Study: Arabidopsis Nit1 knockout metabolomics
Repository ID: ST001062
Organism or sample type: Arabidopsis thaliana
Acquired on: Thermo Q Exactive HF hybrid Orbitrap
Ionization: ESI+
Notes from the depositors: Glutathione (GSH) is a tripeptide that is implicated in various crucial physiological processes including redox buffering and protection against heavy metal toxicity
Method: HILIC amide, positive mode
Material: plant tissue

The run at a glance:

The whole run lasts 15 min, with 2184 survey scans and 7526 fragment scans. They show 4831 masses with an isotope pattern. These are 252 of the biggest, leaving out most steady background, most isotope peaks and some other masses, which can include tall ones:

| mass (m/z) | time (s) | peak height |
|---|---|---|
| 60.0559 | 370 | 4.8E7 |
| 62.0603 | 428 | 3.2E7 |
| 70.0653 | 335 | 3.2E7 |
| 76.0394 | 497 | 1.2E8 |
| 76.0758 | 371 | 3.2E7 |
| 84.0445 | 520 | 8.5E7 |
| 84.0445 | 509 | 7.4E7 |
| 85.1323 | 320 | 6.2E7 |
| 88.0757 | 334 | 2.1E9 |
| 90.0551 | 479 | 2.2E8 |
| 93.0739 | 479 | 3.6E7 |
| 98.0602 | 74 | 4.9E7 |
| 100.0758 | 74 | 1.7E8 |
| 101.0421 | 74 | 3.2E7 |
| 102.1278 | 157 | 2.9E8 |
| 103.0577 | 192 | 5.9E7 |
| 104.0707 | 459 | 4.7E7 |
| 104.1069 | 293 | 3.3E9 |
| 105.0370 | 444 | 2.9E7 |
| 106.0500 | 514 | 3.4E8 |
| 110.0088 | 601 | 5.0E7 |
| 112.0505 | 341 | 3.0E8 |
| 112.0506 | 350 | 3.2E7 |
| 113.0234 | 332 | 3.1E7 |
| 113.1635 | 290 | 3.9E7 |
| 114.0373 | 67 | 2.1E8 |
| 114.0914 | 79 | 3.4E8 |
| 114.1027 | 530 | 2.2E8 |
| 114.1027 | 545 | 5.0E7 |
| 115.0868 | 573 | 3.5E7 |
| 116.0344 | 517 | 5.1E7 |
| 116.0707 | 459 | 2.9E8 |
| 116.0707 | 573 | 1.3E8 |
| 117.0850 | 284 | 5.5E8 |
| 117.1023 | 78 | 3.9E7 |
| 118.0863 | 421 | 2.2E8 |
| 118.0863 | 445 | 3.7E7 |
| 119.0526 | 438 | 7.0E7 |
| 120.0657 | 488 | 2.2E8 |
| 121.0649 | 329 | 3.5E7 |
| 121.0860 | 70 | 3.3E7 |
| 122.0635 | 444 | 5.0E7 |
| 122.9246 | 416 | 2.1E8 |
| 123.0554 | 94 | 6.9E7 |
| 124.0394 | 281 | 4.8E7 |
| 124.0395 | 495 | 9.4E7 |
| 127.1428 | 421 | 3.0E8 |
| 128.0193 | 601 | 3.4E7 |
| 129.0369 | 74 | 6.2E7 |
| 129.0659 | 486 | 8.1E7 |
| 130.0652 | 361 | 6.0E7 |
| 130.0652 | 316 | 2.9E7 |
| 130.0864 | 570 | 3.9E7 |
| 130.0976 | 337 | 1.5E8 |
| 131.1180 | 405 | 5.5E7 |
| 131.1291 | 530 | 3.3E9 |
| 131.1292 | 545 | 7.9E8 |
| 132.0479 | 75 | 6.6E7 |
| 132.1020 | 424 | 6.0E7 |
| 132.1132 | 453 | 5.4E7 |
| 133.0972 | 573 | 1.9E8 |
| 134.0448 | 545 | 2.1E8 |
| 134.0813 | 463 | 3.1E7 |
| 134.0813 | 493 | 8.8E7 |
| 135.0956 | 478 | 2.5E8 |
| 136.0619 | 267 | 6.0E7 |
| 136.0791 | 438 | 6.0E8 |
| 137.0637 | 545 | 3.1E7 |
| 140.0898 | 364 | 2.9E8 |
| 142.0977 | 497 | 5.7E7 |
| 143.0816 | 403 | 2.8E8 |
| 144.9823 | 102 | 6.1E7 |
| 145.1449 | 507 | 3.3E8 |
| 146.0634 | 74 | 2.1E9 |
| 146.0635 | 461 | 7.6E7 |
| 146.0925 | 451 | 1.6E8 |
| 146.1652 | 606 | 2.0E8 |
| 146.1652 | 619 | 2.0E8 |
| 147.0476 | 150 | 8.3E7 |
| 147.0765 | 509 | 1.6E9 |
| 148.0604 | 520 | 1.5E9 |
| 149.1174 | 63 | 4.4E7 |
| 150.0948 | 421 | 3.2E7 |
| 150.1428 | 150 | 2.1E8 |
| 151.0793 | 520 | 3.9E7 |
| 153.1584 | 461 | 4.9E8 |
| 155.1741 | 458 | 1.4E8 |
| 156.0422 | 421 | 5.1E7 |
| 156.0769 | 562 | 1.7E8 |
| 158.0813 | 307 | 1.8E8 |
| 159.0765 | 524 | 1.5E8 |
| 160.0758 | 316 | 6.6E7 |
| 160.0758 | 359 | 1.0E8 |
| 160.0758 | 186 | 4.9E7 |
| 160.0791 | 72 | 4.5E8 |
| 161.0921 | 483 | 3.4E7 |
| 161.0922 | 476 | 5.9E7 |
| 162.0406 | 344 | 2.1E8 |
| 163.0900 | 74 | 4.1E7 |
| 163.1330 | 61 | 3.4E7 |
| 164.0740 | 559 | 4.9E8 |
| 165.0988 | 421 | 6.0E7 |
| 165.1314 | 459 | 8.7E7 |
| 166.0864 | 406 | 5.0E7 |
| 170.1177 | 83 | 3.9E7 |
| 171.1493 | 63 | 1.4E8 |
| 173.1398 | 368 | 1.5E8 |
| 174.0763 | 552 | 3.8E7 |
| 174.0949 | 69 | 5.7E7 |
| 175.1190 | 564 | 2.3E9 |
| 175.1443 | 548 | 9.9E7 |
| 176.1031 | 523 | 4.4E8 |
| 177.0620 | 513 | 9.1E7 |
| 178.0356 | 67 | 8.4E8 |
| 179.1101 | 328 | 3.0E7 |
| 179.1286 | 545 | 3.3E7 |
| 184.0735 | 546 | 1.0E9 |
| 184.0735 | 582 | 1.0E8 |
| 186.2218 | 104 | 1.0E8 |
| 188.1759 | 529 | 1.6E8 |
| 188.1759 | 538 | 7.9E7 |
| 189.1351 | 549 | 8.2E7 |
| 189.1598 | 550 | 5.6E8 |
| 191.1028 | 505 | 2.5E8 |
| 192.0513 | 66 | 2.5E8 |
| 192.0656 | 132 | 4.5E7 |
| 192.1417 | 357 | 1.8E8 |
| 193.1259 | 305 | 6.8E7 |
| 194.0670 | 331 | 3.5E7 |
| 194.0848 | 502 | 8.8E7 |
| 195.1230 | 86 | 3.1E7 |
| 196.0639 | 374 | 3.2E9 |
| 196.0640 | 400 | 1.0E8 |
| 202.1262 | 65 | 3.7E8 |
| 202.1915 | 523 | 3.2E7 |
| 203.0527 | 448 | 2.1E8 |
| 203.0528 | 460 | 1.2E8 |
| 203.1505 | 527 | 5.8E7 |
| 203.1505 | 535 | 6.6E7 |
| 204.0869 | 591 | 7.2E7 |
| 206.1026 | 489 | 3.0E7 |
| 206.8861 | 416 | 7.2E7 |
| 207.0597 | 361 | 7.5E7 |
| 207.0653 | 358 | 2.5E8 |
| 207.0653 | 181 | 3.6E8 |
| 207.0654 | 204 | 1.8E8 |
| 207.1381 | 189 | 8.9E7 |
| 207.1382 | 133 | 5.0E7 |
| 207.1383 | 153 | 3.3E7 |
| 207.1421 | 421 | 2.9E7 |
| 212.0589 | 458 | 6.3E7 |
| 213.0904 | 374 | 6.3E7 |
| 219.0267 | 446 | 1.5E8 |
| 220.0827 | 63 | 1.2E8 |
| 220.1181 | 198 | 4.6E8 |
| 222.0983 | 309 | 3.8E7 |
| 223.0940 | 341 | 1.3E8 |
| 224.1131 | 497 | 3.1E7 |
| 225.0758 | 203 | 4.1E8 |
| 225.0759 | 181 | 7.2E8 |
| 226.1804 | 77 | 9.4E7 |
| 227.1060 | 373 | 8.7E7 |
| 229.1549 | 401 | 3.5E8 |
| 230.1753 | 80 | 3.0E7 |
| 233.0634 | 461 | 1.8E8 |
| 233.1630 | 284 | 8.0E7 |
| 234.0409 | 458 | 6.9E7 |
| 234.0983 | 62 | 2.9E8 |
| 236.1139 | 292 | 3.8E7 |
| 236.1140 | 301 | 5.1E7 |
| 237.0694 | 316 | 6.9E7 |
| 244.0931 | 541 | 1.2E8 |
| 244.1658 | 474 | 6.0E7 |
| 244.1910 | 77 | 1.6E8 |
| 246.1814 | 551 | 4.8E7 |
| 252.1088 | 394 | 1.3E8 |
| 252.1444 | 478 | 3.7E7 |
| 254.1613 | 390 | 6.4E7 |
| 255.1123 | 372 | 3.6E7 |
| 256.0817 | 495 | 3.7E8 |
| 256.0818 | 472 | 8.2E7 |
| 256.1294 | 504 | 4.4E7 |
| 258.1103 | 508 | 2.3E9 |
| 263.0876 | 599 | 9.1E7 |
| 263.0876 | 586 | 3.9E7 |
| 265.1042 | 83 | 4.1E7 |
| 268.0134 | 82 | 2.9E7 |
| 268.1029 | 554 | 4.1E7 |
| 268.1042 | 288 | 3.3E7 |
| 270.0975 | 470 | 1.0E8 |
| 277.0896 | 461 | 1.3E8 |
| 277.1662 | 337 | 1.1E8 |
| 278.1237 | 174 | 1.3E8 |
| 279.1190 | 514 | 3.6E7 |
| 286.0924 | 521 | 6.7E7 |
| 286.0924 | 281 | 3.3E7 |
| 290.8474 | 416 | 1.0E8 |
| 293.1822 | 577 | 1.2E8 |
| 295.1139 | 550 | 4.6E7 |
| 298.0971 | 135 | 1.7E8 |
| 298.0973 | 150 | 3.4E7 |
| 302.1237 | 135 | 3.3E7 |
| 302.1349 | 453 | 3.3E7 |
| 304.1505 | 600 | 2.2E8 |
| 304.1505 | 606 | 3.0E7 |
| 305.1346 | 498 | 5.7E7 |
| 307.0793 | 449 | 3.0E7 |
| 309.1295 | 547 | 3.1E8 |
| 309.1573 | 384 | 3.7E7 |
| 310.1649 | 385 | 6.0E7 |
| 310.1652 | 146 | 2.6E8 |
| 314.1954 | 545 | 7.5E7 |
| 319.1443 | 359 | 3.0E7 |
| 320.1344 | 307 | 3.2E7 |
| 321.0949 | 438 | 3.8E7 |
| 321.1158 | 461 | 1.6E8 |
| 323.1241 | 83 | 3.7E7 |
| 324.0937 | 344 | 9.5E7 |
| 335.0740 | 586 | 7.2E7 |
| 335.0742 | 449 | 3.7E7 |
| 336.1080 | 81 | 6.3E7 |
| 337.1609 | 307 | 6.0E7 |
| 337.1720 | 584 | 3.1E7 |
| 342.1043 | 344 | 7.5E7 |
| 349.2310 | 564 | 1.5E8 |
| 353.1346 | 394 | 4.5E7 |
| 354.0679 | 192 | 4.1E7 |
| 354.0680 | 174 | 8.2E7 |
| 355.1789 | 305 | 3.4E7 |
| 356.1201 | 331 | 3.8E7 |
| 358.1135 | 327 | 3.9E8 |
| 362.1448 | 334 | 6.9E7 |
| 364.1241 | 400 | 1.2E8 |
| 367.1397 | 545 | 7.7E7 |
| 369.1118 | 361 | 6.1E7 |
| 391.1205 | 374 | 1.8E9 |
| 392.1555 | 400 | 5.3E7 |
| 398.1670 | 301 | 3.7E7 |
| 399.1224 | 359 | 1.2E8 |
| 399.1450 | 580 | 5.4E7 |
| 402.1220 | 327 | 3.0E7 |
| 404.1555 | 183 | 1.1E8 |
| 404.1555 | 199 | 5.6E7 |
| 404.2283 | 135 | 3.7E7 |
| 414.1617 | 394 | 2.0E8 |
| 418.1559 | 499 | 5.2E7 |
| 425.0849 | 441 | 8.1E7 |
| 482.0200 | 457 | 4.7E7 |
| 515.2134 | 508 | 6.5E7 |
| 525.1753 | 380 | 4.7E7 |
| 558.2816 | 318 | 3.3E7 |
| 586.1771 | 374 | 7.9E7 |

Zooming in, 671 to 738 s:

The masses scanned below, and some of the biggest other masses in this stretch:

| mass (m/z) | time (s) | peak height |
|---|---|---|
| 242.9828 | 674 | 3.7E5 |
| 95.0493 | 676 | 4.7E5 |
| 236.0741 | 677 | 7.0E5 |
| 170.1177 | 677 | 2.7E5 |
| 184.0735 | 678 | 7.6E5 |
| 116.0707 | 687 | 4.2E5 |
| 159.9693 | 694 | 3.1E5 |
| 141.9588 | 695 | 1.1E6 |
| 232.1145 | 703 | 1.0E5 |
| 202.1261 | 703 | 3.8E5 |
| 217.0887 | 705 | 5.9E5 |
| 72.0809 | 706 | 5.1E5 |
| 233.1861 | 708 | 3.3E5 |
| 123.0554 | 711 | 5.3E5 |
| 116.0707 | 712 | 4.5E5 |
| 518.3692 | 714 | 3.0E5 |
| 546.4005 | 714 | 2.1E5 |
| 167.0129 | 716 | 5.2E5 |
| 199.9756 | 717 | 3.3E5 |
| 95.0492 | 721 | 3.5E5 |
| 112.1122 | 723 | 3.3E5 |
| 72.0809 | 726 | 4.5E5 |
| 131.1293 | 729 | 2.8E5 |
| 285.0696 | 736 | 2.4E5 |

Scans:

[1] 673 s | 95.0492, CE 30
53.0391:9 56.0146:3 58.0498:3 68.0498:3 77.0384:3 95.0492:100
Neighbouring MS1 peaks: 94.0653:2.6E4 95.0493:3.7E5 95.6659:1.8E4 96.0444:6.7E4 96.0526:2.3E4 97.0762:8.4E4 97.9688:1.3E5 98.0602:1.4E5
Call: Composition C6H7O+; not identified further. Confidence 0.97.
Peak formulas, by exact mass:
53.0391 C4H5+
77.0384 C6H5+
95.0492 precursor
Structure candidates for C6H6O [M+H]+, most likely first:
0.07 hexa-1,5-dien-3-yn-2-ol, C=CC#CC(=C)O
0.07 bicyclo[2.2.0]hex-5-en-2-one, O=C1CC2C=CC12
0.07 2-ethenylcyclobut-2-en-1-one, C=CC1=CCC1=O
0.79 something else

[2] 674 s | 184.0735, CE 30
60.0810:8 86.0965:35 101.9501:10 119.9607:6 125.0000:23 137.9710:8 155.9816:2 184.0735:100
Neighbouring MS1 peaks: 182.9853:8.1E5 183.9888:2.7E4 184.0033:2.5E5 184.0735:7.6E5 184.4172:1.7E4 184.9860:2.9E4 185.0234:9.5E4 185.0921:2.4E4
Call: [M]+ of C5H15NO4P: Phosphocholine, C[N+](C)(C)CCOP(=O)([O-])O. Confidence 0.98.
Peak formulas, by exact mass:
60.0810 C3H10N+ protonated trimethylamine
86.0965 C5H12N+
125.0000 C2H6O4P+
184.0735 precursor
Structure candidates for C5H14NO4P [M]+, most likely first:
0.98 Phosphocholine, C[N+](C)(C)CCOP(=O)([O-])O
0.02 something else

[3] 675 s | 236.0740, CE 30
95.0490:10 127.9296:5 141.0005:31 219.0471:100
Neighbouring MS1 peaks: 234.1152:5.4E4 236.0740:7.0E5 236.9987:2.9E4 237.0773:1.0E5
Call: [M+NH4]+ of C12H10O2S: Diphenylsulfone, O=S(=O)(c1ccccc1)c1ccccc1. Confidence 0.95. Class: Benzene and substituted derivatives.
Peak formulas, by exact mass:
95.0490 C6H7O+
141.0005 C6H5O2S+ from *S(=O)(=O)c1ccccc1
219.0471 C12H11O2S+
Structure candidates for C12H10O2S [M+NH4]+, most likely first:
0.95 Diphenylsulfone, O=S(=O)(c1ccccc1)c1ccccc1
0.05 something else

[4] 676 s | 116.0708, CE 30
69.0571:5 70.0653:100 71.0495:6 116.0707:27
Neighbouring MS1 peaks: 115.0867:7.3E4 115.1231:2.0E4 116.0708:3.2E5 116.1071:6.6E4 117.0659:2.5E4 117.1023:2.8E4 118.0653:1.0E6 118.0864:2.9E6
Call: Composition C5H10NO2+; not identified further. Confidence 1.00. Class: Carboxylic acids and derivatives. May be an in-source fragment.
Peak formulas, by exact mass:
70.0653 C4H8N+
71.0495 C4H7O+
116.0707 precursor

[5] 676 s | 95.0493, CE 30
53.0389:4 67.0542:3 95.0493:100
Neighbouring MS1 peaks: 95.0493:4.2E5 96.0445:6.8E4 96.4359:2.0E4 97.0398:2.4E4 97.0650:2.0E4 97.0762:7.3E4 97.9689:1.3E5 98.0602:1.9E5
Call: Composition C6H7O+; not identified further. May be an in-source fragment. Confidence 1.00.
Peak formulas, by exact mass:
53.0389 C4H5+
67.0542 C5H7+
95.0493 precursor

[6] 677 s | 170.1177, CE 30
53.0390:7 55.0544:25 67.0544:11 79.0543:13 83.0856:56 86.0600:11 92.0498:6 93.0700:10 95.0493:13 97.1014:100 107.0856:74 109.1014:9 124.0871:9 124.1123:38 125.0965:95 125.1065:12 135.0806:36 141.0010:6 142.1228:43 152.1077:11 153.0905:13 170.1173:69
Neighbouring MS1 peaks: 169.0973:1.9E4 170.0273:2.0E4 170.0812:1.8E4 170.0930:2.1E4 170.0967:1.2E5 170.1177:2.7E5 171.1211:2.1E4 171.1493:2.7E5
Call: Composition C9H16NO2+; not identified further. Confidence 1.00.
Peak formulas, by exact mass:
53.0390 C4H5+
55.0544 C4H7+
67.0544 C5H7+
79.0543 C6H7+
83.0856 C6H11+
86.0600 C4H8NO+
92.0498 C6H6N+
93.0700 C7H9+
95.0493 C6H7O+
97.1014 C7H13+
107.0856 C8H11+
109.1014 C8H13+
124.1123 C8H14N+
125.0965 C8H13O+
135.0806 C9H11O+
142.1228 C8H16NO+
152.1077 C9H14NO+
153.0905 C9H13O2+
170.1173 precursor
Structure candidates for C9H17NO3 [M+H-H2O]+, most likely first:
0.10 9-amino-9-oxononanoic acid, NC(=O)CCCCCCCC(=O)O
0.90 something else

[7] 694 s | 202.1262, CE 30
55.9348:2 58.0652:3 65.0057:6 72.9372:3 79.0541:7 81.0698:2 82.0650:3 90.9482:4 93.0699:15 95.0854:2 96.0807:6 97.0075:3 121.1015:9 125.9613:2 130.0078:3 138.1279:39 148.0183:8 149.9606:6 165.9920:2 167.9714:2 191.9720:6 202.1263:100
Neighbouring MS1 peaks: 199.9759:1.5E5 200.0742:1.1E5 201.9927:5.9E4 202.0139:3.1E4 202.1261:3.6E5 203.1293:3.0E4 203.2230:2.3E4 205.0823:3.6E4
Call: Likely 9-methanesulfinylnonanenitrile, C[S+]([O-])CCCCCCCCC#N (C10H19NOS, [M+H]+). Confidence 0.82. Class: Sulfoxides.
Peak formulas, by exact mass:
58.0652 C3H8N+
65.0057 CH5OS+
79.0541 C6H7+
81.0698 C6H9+
82.0650 C5H8N+ from *CCCCC#N
93.0699 C7H9+
95.0854 C7H11+
96.0807 C6H10N+ from *CCCCCC#N
121.1015 C9H13+
138.1279 C9H16N+ from *CCCCCCCCC#N
202.1263 precursor
Structure candidates for C10H19NOS [M+H]+, most likely first:
0.82 9-methanesulfinylnonanenitrile, C[S+]([O-])CCCCCCCCC#N
0.18 something else

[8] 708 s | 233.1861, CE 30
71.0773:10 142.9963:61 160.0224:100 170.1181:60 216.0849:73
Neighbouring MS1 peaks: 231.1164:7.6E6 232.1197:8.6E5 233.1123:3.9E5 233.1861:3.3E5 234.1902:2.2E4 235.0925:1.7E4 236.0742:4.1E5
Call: Ion formula probably C11H25N2O3+. Some main peaks are unassigned, so the spectrum may be mixed. The spectrum may be mixed.

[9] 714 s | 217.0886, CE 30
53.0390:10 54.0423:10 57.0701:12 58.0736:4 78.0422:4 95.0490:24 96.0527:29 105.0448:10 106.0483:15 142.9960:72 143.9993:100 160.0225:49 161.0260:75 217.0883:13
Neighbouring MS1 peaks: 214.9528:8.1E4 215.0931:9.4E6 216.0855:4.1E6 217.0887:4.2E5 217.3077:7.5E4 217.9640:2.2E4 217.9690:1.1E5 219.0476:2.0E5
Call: Probably not a sample metabolite as such: magnesium adduct ion, MgC4H16N3O4Na+. Confidence 0.55.

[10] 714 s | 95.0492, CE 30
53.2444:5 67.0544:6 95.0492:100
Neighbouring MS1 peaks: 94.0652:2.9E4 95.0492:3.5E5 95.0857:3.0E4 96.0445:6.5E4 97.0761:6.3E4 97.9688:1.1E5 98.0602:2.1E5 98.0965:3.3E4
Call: Tentatively Phenol, Oc1ccccc1 (C6H6O, [M+H]+). This scan alone may not settle the call. Confidence 0.64.
Peak formulas, by exact mass:
67.0544 C5H7+
95.0492 precursor
Structure candidates for C6H6O [M+H]+, most likely first:
0.64 Phenol, Oc1ccccc1
0.03 bicyclo[2.2.0]hex-5-en-2-one, O=C1CC2C=CC12
0.33 something else

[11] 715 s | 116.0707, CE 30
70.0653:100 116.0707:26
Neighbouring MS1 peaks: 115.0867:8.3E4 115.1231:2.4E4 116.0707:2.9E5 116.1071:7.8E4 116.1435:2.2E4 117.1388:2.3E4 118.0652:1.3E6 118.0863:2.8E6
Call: [M+H]+ of C5H9NO2: Proline, O=C(O)C1CCCN1. Confidence 0.90. Class: Carboxylic acids and derivatives. This scan alone may not settle the call.
Peak formulas, by exact mass:
70.0653 C4H8N+ pyrrolinium (proline/pyrrolidine immonium)
116.0707 precursor
Structure candidates for C5H9NO2 [M+H]+, most likely first:
0.90 Proline, O=C(O)C1CCCN1
0.10 something else

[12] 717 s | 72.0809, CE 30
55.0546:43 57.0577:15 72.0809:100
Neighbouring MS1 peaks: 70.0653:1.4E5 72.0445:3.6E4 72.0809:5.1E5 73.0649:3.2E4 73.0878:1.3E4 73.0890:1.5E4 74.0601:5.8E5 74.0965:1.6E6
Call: Composition C4H10N+; not identified further. May be an in-source fragment. Confidence 1.00.
Peak formulas, by exact mass:
55.0546 C4H7+
72.0809 precursor

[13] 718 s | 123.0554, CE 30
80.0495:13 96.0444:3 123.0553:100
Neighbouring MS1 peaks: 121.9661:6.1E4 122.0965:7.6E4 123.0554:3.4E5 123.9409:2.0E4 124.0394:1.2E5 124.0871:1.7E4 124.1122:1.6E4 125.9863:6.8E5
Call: [M+H]+ of C6H6N2O: Nicotinamide, NC(=O)c1cccnc1. Confidence 0.91. Class: Pyridines and derivatives.
Peak formulas, by exact mass:
80.0495 C5H6N+
96.0444 C5H6NO+
123.0553 precursor
Structure candidates for C6H6N2O [M+H]+, most likely first:
0.91 Nicotinamide, NC(=O)c1cccnc1
0.09 something else

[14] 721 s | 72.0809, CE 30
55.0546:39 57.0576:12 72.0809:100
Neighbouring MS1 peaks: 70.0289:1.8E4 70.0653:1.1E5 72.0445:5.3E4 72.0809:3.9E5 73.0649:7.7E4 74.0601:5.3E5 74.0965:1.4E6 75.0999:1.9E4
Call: Composition C4H10N+; not identified further. May be an in-source fragment. Confidence 1.00.
Peak formulas, by exact mass:
55.0546 C4H7+
72.0809 precursor

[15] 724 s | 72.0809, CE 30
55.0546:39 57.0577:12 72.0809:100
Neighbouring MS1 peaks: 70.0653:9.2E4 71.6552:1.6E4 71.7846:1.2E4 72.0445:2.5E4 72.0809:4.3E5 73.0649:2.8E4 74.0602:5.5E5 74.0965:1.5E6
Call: Composition C4H10N+; not identified further. May be an in-source fragment. Confidence 1.00.
Peak formulas, by exact mass:
55.0546 C4H7+
72.0809 precursor

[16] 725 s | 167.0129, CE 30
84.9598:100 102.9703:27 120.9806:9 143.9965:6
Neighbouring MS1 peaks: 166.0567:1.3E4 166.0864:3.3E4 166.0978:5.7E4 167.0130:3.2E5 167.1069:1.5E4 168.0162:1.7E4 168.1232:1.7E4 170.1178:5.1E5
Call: Reads as inorganic or metal-containing ion. Confidence 0.80.

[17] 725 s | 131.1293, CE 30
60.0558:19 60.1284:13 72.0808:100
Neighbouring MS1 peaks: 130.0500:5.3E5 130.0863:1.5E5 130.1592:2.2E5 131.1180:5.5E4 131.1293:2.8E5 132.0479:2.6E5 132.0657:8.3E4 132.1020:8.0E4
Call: [M+H]+ of C5H14N4; probably Agmatine, N=C(N)NCCCCN or a near isomer. Confidence 0.85. Class: Organonitrogen compounds.
Peak formulas, by exact mass:
72.0808 C4H10N+
Structure candidates for C5H14N4 [M+H]+, most likely first:
0.46 Agmatine, N=C(N)NCCCCN
0.54 something else

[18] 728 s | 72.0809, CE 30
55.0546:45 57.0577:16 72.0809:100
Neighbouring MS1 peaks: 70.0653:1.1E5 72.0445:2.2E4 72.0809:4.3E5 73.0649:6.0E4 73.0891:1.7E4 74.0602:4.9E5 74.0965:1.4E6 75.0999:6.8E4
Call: Composition C4H10N+; not identified further. May be an in-source fragment. Confidence 1.00.
Peak formulas, by exact mass:
55.0546 C4H7+
72.0809 precursor

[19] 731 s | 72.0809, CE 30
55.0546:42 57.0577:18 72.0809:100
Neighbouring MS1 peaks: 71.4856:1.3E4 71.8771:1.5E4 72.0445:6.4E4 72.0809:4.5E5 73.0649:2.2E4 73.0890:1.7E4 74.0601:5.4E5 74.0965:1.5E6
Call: Ion formula probably C4H10N+. May be an in-source fragment. Confidence 0.87.
Peak formulas, by exact mass:
55.0546 C4H7+
72.0809 precursor

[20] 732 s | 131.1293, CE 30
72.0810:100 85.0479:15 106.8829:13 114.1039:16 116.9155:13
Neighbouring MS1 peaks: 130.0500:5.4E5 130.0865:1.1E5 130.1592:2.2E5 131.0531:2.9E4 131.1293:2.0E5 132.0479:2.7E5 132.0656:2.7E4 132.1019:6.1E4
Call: Likely Agmatine, N=C(N)NCCCCN (C5H14N4, [M+H]+). Confidence 0.84. Class: Organonitrogen compounds. This scan alone may not settle the call.
Peak formulas, by exact mass:
72.0810 C4H10N+ from *CCCCN
Structure candidates for C5H14N4 [M+H]+, most likely first:
0.84 Agmatine, N=C(N)NCCCCN
0.16 something else

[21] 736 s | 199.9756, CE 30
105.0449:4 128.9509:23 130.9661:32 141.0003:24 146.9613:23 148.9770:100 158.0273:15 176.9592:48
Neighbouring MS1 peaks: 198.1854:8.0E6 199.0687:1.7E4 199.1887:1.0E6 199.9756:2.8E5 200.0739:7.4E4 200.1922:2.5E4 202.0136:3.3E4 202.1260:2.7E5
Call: Reads as inorganic or metal-containing ion. Confidence 0.80.

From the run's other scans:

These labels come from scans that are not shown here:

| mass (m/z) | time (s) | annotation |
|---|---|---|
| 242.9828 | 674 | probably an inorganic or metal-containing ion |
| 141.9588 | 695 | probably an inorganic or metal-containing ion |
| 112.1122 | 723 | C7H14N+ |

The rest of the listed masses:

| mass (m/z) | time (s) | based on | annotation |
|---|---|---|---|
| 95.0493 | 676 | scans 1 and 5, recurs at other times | C6H7O+ (perhaps background, or a peak's tail) |
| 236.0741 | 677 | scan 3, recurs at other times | Diphenylsulfone, C12H10O2S [M+NH4]+, usually a lab contaminant (perhaps background, or a peak's tail) |
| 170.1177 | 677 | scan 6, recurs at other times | C9H16NO2+ (perhaps background, or a peak's tail) |
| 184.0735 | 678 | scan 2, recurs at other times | Phosphocholine, C5H15NO4P [M]+ (perhaps background, or a peak's tail) |
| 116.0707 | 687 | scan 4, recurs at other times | C5H10NO2+ (perhaps background, or a peak's tail) |
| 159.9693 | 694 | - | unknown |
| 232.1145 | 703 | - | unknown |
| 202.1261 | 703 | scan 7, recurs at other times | likely 9-methanesulfinylnonanenitrile, C10H19NOS [M+H]+ (perhaps background, or a peak's tail) |
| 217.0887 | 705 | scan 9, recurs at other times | probably a magnesium adduct ion (perhaps background, or a peak's tail) |
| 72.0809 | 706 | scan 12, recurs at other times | C4H10N+ (perhaps background, or a peak's tail) |
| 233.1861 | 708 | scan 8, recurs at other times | tentatively C11H25N2O3+ (the spectrum may be mixed) (perhaps background, or a peak's tail) |
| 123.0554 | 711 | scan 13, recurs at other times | Nicotinamide, C6H6N2O [M+H]+ (perhaps background, or a peak's tail) |
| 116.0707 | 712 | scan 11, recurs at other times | likely Proline, C5H9NO2 [M+H]+ (perhaps background, or a peak's tail) |
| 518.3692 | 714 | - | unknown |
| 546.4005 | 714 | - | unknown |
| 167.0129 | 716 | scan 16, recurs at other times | probably an inorganic or metal-containing ion (perhaps background, or a peak's tail) |
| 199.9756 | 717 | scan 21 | probably an inorganic or metal-containing ion |
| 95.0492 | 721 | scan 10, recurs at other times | tentatively Phenol, C6H6O [M+H]+ (perhaps background, or a peak's tail) |
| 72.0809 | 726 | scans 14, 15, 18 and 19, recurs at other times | C4H10N+ (perhaps background, or a peak's tail) |
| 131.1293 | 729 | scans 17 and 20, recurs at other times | likely Agmatine or an isomer, C5H14N4 [M+H]+ (perhaps background, or a peak's tail) |
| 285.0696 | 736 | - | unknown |